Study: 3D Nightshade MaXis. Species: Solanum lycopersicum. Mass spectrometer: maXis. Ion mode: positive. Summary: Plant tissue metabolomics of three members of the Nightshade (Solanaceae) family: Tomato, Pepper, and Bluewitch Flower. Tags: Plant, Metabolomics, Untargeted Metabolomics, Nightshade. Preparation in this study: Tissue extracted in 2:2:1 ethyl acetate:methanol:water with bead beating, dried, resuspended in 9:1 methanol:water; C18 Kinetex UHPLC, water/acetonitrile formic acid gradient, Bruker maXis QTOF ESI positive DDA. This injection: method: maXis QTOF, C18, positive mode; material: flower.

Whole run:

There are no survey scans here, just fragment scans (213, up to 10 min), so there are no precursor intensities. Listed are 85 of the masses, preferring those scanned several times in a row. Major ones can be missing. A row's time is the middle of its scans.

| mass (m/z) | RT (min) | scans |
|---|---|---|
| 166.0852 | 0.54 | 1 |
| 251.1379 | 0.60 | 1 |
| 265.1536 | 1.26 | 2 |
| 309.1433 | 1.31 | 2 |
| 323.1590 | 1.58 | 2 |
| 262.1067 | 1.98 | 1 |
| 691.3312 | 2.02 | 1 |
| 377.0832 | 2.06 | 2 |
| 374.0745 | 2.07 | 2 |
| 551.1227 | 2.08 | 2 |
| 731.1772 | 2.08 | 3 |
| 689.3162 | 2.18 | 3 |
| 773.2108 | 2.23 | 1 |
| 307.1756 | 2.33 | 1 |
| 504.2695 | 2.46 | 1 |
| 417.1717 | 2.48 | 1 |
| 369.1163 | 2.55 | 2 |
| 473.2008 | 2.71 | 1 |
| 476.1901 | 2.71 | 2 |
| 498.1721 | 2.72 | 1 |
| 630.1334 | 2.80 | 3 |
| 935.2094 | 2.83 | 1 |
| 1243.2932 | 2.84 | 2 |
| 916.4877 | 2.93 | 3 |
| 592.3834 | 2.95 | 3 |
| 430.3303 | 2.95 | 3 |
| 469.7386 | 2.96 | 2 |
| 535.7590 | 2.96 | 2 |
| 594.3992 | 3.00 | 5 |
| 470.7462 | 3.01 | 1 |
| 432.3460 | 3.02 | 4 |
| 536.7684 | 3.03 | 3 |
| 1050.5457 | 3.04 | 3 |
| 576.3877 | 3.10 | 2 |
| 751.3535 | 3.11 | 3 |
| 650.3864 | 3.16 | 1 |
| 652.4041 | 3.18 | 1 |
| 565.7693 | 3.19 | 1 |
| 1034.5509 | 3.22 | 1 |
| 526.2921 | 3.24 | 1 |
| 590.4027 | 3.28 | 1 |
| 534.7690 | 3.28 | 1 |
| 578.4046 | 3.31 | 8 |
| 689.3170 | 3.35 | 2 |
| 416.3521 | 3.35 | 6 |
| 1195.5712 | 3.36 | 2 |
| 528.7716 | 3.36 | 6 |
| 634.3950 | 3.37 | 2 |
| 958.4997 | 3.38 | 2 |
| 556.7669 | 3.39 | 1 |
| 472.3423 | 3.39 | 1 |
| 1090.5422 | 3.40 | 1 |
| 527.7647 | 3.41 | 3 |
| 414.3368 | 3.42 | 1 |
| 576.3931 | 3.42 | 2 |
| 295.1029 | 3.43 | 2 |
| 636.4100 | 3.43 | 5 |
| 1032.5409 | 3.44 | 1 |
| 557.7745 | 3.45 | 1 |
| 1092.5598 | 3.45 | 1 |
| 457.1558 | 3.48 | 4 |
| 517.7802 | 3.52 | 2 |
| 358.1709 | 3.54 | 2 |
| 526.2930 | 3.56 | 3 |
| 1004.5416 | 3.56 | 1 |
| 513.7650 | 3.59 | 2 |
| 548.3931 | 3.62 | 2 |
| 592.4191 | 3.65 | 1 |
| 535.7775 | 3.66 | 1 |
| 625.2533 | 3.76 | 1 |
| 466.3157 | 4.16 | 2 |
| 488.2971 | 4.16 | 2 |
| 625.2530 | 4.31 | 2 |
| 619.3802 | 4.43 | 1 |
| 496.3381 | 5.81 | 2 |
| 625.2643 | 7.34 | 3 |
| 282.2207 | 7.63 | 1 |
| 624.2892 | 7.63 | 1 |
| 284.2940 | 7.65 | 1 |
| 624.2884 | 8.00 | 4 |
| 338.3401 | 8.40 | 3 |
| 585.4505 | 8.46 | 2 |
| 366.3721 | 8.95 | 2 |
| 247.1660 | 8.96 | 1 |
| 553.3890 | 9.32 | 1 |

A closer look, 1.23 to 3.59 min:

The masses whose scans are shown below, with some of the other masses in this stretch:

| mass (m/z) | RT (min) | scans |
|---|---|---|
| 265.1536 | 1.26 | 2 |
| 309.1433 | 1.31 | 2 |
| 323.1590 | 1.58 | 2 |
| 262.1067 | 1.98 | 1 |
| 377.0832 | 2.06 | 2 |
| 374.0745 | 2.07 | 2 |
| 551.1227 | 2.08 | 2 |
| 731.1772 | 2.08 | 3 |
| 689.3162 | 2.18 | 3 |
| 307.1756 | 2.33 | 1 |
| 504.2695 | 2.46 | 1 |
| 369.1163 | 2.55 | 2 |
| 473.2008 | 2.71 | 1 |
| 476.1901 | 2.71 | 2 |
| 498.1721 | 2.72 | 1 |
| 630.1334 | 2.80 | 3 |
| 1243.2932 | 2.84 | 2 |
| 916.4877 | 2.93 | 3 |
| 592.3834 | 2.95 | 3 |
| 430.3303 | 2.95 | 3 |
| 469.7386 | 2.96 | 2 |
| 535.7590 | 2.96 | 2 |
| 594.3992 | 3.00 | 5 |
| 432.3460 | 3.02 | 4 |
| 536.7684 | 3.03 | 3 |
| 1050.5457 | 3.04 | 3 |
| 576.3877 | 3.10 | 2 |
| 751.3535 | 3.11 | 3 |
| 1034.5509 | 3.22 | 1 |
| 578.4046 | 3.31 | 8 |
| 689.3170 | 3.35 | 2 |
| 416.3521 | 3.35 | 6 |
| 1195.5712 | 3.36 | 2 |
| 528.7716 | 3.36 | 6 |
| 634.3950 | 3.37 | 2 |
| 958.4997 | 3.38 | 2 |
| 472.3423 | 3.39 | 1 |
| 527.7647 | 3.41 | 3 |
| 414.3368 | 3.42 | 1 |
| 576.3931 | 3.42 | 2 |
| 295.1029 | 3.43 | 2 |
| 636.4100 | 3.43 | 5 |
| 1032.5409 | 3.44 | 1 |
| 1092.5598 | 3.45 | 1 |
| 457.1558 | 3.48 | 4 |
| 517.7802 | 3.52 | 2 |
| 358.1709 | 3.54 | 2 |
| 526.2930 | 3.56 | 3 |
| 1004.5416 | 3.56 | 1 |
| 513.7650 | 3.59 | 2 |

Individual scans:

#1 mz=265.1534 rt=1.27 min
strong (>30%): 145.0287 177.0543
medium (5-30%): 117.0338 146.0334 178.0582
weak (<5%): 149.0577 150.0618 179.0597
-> [M+H]+ of Feruloylputrescine (C14H20N2O3); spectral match. COc1cc(C=CC(=O)NCCCCN)ccc1O. Compound class: Cinnamic acids and derivatives.
Annotated peaks:
  117.0338: C8H5O+
  145.0287: C9H5O2+
  177.0543: C10H9O3+ feruloyl acylium

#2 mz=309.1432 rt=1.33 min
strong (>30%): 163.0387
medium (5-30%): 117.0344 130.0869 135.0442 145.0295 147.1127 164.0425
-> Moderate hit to Caffeoyl lysine, NC(CCCCNC(=O)C=Cc1ccc(O)c(O)c1)C(=O)O; C15H20N2O5 as [M+H]+. The formula is firmer than the structure.
Annotated peaks:
  117.0344: C8H5O+
  130.0869: C6H12NO2+
  135.0442: C8H7O2+
  145.0295: C9H5O2+
  147.1127: C6H15N2O2+
  163.0387: C9H7O3+

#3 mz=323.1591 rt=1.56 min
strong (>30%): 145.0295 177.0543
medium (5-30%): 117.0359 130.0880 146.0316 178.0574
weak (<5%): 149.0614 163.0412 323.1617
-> Ion C16H23N2O5+, likely [M+H]+ of C16H22N2O5; structure open. Likely class: Cinnamic acids and derivatives.
Candidates for C16H22N2O5 [M+H]+, with the chance of each:
  0.12 Feruloyl lysine, COc1cc(C=CC(=O)NCCCCC(N)C(=O)O)ccc1O (in silico)
  0.03 COc1cc(C=CC(=O)NC(CCCCN)C(=O)O)ccc1O (in silico)
  0.85 other
Annotated peaks:
  145.0295: C9H5O2+
  177.0543: C10H9O3+
  323.1617: C16H23N2O5+ precursor

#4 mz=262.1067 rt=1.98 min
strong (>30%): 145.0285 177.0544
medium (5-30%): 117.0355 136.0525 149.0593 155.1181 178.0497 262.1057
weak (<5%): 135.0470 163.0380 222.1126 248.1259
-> Ion C14H16NO4+; neutral C14H15NO4, RDBE 8; structure open.
Annotated peaks:
  145.0285: C9H5O2+
  149.0593: C9H9O2+
  177.0544: C10H9O3+ loss of C4H7NO
  178.0497: C9H8NO3+ loss of C5H8O
  262.1057: C14H16NO4+ precursor

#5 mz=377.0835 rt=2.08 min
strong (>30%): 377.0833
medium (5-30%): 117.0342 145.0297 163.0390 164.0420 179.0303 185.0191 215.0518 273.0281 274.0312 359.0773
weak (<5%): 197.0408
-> [M+Na]+ of C16H18O9. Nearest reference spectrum Chlorogenic Acid, O=C(C=Cc1ccc(O)c(O)c1)OC1CC(O)(C(=O)O)CC(O)C1O; the fit is partial, so an isomer is as likely. Compound class: Organic oxygen compounds / Organooxygen compounds.
Annotated peaks:
  163.0390: C9H7O3+
  215.0518: C7H12NaO6+
  359.0773: C16H16NaO8+ loss of H2O
  377.0833: C16H18NaO9+ precursor

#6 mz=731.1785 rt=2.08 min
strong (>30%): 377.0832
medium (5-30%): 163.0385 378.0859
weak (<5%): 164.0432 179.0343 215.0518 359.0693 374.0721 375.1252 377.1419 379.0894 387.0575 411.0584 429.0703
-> Comes out with scan 5, and the two masses fit one molecule, C16H18O9, as [M+Na]+ there and [2M+Na]+ here. So this ion is probably C32H36NaO18+.
Annotated peaks:
  163.0385: C9H7O3+
  215.0518: C7H12NaO6+

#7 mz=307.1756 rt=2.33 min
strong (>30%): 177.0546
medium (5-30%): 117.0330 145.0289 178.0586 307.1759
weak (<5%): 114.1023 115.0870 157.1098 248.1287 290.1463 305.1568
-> Formula C15H22N4O3, ion [M+H]+. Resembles Feruloyl agmatine (COc1cc(C=CC(=O)NCCCCN=C(N)N)ccc1O) but not peak for peak; possibly an isomer. Class: Cinnamic acids and derivatives.
Annotated peaks:
  114.1023: C5H12N3+
  115.0870: C5H11N2O+
  117.0330: C8H5O+
  145.0289: C9H5O2+
  177.0546: C10H9O3+
  248.1287: C14H18NO3+ loss of CH5N3
  307.1759: C15H23N4O3+ precursor

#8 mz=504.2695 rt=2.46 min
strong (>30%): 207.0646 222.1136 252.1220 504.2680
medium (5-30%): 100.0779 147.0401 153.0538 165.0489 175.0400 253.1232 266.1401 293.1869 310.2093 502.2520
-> Ion C26H38N3O7+, likely [M+H]+ of C26H37N3O7; structure open. Likely class: Phenols.
Candidates for C26H37N3O7 [M+H]+, with the chance of each:
  0.08 COc1cc(CCC(=O)NCCCCNCCCNC(=O)CCc2ccc(O)c(O)c2)cc(O)c1O (in silico)
  0.03 COc1c(O)ccc(CCC(=O)NCCCCNCCCNC(=O)CCc2ccc(O)c(O)c2)c1O (in silico)
  0.03 COc1cc(CCC(=O)NCCCNCCCCNC(=O)CCc2ccc(O)c(O)c2)cc(O)c1O (in silico)
  0.86 other
Annotated peaks:
  147.0401: C4H7N2O4+
  175.0400: C10H7O3+
  222.1136: C12H16NO3+
  252.1220: C13H18NO4+
  266.1401: C14H20NO4+
  293.1869: C16H25N2O3+
  504.2680: C26H38N3O7+ precursor

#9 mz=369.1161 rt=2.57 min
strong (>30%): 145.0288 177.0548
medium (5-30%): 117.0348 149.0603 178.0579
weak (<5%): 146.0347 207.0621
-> [M+H]+, C17H20O9, COc1cc(C=CC(=O)OC2C(O)CC(O)(C(=O)O)CC2O)ccc1O, 4-Feruloylquinic acid [level 2] The spectrum does not separate it from 3-O-Feruloylquinic acid (COc1cc(C=CC(=O)OC2CC(O)(C(=O)O)CC(O)C2O)ccc1O). (Organic oxygen compounds > Organooxygen compounds).
Annotated peaks:
  117.0348: C8H5O+
  145.0288: C9H5O2+
  149.0603: C9H9O2+
  177.0548: C10H9O3+

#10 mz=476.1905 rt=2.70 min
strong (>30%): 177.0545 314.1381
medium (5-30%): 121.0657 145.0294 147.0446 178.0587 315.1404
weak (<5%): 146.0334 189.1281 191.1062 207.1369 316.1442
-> Ion C24H30NO9+, likely [M+H]+ of C24H29NO9; structure open. Likely class: Organooxygen compounds.
Candidates for C24H29NO9 [M+H]+, with the chance of each:
  0.47 COc1cc(C=CC(=O)NCCc2ccc(O)cc2)ccc1OC1OC(CO)C(O)C(O)C1O
  0.30 N-feruloyl tyramine-4-O-glucoside, COc1cc(C=CC(=O)NCCc2ccc(OC3OC(CO)C(O)C(O)C3O)cc2)ccc1O
  0.23 other
Annotated peaks:
  121.0657: C8H9O+
  145.0294: C9H5O2+
  147.0446: C9H7O2+
  177.0545: C10H9O3+
  191.1062: C12H15O2+
  314.1381: C18H20NO4+

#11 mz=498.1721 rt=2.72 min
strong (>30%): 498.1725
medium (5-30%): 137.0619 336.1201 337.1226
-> Elutes with scan 10, and the two masses fit one molecule, C24H29NO9, as [M+H]+ there and [M+Na]+ here. Tentatively N-feruloyl tyramine-4-O-glucoside, COc1cc(C=CC(=O)NCCc2ccc(OC3OC(CO)C(O)C(O)C3O)cc2)ccc1O or a related isomer (C24H29NO9, [M+Na]+). Likely class: Organooxygen compounds. This scan alone may not settle the call.
Candidates for C24H29NO9 [M+Na]+, with the chance of each:
  0.22 N-feruloyl tyramine-4-O-glucoside, COc1cc(C=CC(=O)NCCc2ccc(OC3OC(CO)C(O)C(O)C3O)cc2)ccc1O
  0.04 COc1cc(C=CC(=O)NCCc2ccc(O)cc2)ccc1OC1OC(CO)C(O)C(O)C1O
  0.03 COc1cc(CCNC(=O)C=Cc2ccc(OC3OC(CO)C(O)C(O)C3O)cc2)ccc1O
  0.71 other
Annotated peaks:
  336.1201: C18H19NNaO4+
  498.1725: C24H29NNaO9+ precursor

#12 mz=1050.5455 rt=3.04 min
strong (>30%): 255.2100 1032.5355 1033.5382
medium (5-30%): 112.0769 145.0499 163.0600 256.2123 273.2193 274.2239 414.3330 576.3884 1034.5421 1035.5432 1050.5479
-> Ion C50H84NO22+, likely [M+H]+ of C50H83NO22; structure open. Likely class: Steroids and steroid derivatives.
Candidates for C50H83NO22 [M+H]+, with the chance of each:
  0.18 Lycoperoside H, CC1CNC2C(C)C3C(CC4C5CCC6CC(OC7OC(CO)C(OC8OC(CO)C(O)C(OC9OCC(O)C(O)C9O)C8OC8OC(CO)C(O)C(O)C8O)C(O)C7O)CCC6(C)C5CCC43C)OC2(O)C1
  0.15 CC1CNC2(OC3CC4C5CCC6CC(OC7OC(CO)C(OC8OC(CO)C(O)C(OC9OCC(O)C(O)C9O)C8OC8OC(CO)C(O)C(O)C8O)C(O)C7O)CCC6(C)C5CCC4(C)C3C2C)C(O)C1 (in silico)
  0.67 other
Annotated peaks:
  112.0769: C6H10NO+
  145.0499: C6H9O4+
  163.0600: C6H11O5+
  255.2100: C19H27+
  1032.5355: C50H82NO21+ loss of H2O
  1050.5479: C50H84NO22+ precursor

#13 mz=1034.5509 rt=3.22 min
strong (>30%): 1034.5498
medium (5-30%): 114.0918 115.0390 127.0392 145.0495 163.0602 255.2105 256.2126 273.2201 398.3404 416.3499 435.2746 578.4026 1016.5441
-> C50H83NO21, [M+H]+: Tomatine or an isomer (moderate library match). CC1CCC2(NC1)OC1CC3C4CCC5CC(OC6OC(CO)C(OC7OC(CO)C(O)C(OC8OCC(O)C(O)C8O)C7OC7OC(CO)C(O)C(O)C7O)C(O)C6O)CCC5(C)C4CCC3(C)C1C2C. (Steroids and steroid derivatives).
Annotated peaks:
  114.0918: C6H12NO+
  115.0390: C5H7O3+
  127.0392: C6H7O3+
  145.0495: C6H9O4+
  163.0602: C6H11O5+
  255.2105: C19H27+
  273.2201: C19H29O+
  435.2746: C25H39O6+
  1034.5498: C50H84NO21+ precursor

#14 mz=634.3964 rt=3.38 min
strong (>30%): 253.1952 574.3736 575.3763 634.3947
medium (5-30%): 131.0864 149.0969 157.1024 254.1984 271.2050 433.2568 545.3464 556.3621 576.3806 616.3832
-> Ion C35H56NO9+, likely [M+H]+ of C35H55NO9; structure open. Likely class: Steroids and steroid derivatives.
Candidates for C35H55NO9 [M+H]+, with the chance of each:
  0.19 CC(=O)OC1CC(C)CNC12OC1CC3C4CC=C5CC(OC6OC(CO)C(O)C(O)C6O)CCC5(C)C4CCC3(C)C1C2C (in silico)
  0.81 other
Annotated peaks:
  131.0864: C10H11+
  149.0969: C10H13O+
  157.1024: C12H13+
  253.1952: C19H25+
  271.2050: C19H27O+
  433.2568: C25H37O6+
  545.3464: C32H49O7+ loss of C3H7NO2
  574.3736: C33H52NO7+ loss of C2H4O2
  616.3832: C35H54NO8+ loss of H2O
  634.3947: C35H56NO9+ precursor

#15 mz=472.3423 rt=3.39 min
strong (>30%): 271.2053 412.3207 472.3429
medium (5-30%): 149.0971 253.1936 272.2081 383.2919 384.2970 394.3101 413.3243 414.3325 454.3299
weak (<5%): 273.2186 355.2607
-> Composition C29H46NO4+; not identified further. Likely class: Steroids and steroid derivatives.
Annotated peaks:
  149.0971: C10H13O+
  253.1936: C19H25+
  271.2053: C19H27O+
  394.3101: C27H40NO+ loss of C2H6O3
  412.3207: C27H42NO2+ loss of C2H4O2
  454.3299: C29H44NO3+ loss of H2O
  472.3429: C29H46NO4+ precursor

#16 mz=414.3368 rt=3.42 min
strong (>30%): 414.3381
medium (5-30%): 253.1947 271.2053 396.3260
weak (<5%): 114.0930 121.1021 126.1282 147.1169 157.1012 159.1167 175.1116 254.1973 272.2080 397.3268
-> C27H43NO2, seen as [M+H]+. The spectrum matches Solasodine, CC1CCC2(NC1)OC1CC3C4CC=C5CC(O)CCC5(C)C4CCC3(C)C1C2C (MSI level 2). Compound class: Lipids and lipid-like molecules > Steroids and steroid derivatives.
Annotated peaks:
  126.1282: C8H16N+
  147.1169: C11H15+
  157.1012: C12H13+
  159.1167: C12H15+
  175.1116: C12H15O+
  253.1947: C19H25+
  271.2053: C19H27O+
  396.3260: C27H42NO+ loss of H2O
  414.3381: C27H44NO2+ precursor

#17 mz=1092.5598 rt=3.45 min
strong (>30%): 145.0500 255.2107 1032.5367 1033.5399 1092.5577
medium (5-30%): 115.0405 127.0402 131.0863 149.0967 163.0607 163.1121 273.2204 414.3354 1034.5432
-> Ion C52H86NO23+, likely [M+H]+ of C52H85NO23; structure open. Likely class: Steroids and steroid derivatives.
Candidates for C52H85NO23 [M+H]+, with the chance of each:
  0.41 CC(=O)OC1CC(C)CNC12OC1CC3C4CCC5CC(OC6OC(CO)C(OC7OC(CO)C(O)C(OC8OCC(O)C(O)C8O)C7OC7OC(CO)C(O)C(O)C7O)C(O)C6O)CCC5(C)C4CCC3(C)C1C2C
  0.59 other
Annotated peaks:
  115.0405: C5H7O3+
  127.0402: C6H7O3+
  131.0863: C10H11+
  145.0500: C6H9O4+
  149.0967: C10H13O+
  163.0607: C6H11O5+
  163.1121: C11H15O+
  255.2107: C19H27+
  273.2204: C19H29O+
  1032.5367: C50H82NO21+ loss of C2H4O2
  1092.5577: C52H86NO23+ precursor

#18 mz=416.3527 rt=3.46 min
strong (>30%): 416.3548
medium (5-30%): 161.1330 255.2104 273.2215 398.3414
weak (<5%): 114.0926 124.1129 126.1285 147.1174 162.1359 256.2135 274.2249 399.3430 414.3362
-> C27H45NO2, [M+H]+: Tomatidine or an isomer (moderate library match). CC1CCC2(NC1)OC1CC3C4CCC5CC(O)CCC5(C)C4CCC3(C)C1C2C. (Lipids and lipid-like molecules / Steroids and steroid derivatives).
Annotated peaks:
  114.0926: C6H12NO+
  124.1129: C8H14N+
  126.1285: C8H16N+
  147.1174: C11H15+
  161.1330: C12H17+
  255.2104: C19H27+
  273.2215: C19H29O+
  398.3414: C27H44NO+ loss of H2O
  416.3548: C27H46NO2+ precursor

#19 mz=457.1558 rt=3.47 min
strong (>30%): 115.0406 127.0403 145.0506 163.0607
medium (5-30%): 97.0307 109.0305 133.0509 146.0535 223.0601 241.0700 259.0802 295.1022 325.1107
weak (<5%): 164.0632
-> Composition C17H29O14+; not identified further. Likely class: Organooxygen compounds.
Annotated peaks:
  115.0406: C5H7O3+
  127.0403: C6H7O3+
  133.0509: C5H9O4+
  145.0506: C6H9O4+
  163.0607: C6H11O5+
  223.0601: C11H11O5+
  241.0700: C11H13O6+
  259.0802: C11H15O7+
  295.1022: C11H19O9+

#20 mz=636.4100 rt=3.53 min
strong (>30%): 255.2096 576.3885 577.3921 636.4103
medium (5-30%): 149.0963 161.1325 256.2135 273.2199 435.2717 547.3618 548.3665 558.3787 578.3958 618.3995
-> Ion C35H58NO9+, likely [M+H]+ of C35H57NO9; structure open. Likely class: Steroids and steroid derivatives.
Candidates for C35H57NO9 [M+H]+, with the chance of each:
  0.19 CC(=O)OC1CC(C)CNC12OC1CC3C4CCC5CC(OC6OC(CO)C(O)C(O)C6O)CCC5(C)C4CCC3(C)C1C2C (in silico)
  0.81 other
Annotated peaks:
  149.0963: C10H13O+
  161.1325: C12H17+
  255.2096: C19H27+
  273.2199: C19H29O+
  435.2717: C25H39O6+
  547.3618: C32H51O7+ loss of C3H7NO2
  558.3787: C33H52NO6+ loss of C2H6O3
  576.3885: C33H54NO7+ loss of C2H4O2
  618.3995: C35H56NO8+ loss of H2O
  636.4103: C35H58NO9+ precursor

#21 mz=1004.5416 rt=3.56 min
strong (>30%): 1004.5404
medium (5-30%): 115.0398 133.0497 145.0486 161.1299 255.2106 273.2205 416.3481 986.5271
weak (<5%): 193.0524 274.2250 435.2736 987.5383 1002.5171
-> Ion C49H82NO20+, likely [M+H]+ of C49H81NO20; structure open. Likely class: Steroids and steroid derivatives.
Annotated peaks:
  115.0398: C5H7O3+
  133.0497: C5H9O4+
  145.0486: C6H9O4+
  255.2106: C19H27+
  273.2205: C19H29O+
  435.2736: C25H39O6+
  986.5271: C49H80NO19+ loss of H2O
  1004.5404: C49H82NO20+ precursor

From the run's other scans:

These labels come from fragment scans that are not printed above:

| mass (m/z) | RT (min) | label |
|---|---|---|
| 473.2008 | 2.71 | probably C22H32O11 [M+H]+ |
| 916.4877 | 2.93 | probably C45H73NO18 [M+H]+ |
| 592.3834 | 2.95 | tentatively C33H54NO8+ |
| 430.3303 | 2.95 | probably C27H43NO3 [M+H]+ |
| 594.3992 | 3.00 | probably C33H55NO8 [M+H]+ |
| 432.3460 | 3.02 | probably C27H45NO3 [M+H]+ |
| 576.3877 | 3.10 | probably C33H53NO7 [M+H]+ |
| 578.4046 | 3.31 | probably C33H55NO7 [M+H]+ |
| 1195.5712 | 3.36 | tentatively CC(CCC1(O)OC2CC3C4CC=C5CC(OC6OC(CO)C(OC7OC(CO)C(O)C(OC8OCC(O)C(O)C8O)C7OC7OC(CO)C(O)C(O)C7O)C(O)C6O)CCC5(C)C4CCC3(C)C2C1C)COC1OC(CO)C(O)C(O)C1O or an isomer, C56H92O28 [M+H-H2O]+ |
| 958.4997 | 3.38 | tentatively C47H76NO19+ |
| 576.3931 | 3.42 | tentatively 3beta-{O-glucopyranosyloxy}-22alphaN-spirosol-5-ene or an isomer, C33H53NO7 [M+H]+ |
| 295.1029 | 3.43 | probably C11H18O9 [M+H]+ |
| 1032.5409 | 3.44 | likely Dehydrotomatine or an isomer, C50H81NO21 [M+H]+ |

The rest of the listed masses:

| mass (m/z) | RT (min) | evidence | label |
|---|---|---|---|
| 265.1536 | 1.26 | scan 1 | putatively Feruloylputrescine, C14H20N2O3 [M+H]+ |
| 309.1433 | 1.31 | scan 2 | tentatively Caffeoyl lysine or an isomer, C15H20N2O5 [M+H]+ |
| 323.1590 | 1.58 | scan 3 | probably C16H22N2O5 [M+H]+ |
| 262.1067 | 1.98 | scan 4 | C14H16NO4+ |
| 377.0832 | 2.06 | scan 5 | tentatively Chlorogenic Acid or an isomer, C16H18O9 [M+Na]+ |
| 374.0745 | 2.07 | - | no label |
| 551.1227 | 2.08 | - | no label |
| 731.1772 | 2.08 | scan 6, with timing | probably [2M+Na]+ of the molecule that gives 377.0832 (tentatively Chlorogenic Acid or an isomer) |
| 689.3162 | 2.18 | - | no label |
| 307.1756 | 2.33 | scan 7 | tentatively Feruloyl agmatine or an isomer, C15H22N4O3 [M+H]+ |
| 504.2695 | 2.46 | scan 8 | probably C26H37N3O7 [M+H]+ |
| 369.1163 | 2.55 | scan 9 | putatively 4-Feruloylquinic acid or an isomer, C17H20O9 [M+H]+ |
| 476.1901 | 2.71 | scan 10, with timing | probably [M+H]+ of the molecule that gives 498.1721 (tentatively N-feruloyl tyramine-4-O-glucoside or an isomer) |
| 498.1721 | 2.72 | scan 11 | tentatively N-feruloyl tyramine-4-O-glucoside or an isomer, C24H29NO9 [M+Na]+ |
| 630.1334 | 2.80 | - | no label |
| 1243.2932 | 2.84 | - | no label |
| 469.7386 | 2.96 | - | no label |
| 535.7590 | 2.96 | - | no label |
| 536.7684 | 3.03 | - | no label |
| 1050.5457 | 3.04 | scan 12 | probably C50H83NO22 [M+H]+ |
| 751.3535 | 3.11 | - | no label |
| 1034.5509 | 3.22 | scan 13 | tentatively Tomatine or an isomer, C50H83NO21 [M+H]+ |
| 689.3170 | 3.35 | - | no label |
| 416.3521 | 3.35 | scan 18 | tentatively Tomatidine or an isomer, C27H45NO2 [M+H]+ |
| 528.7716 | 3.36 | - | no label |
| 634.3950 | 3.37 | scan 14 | probably C35H55NO9 [M+H]+ |
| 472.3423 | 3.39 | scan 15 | C29H46NO4+ |
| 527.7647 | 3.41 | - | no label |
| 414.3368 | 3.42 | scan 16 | putatively Solasodine, C27H43NO2 [M+H]+ |
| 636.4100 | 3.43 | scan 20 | probably C35H57NO9 [M+H]+ |
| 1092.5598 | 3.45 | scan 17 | probably C52H85NO23 [M+H]+ |
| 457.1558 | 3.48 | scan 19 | C17H29O14+ |
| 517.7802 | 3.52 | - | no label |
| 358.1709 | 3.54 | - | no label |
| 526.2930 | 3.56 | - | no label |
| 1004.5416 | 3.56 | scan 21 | probably C49H81NO20 [M+H]+ |
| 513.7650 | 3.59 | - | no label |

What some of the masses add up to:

- At 2.06 min, 2 masses probably come from one molecule, tentatively Chlorogenic Acid or an isomer (C16H18O9): 377.0832 [M+Na]+ and 731.1772 [2M+Na]+.
- At 2.72 min, 2 masses probably come from one molecule, tentatively N-feruloyl tyramine-4-O-glucoside or an isomer (C24H29NO9): 498.1721 [M+Na]+ and 476.1901 [M+H]+.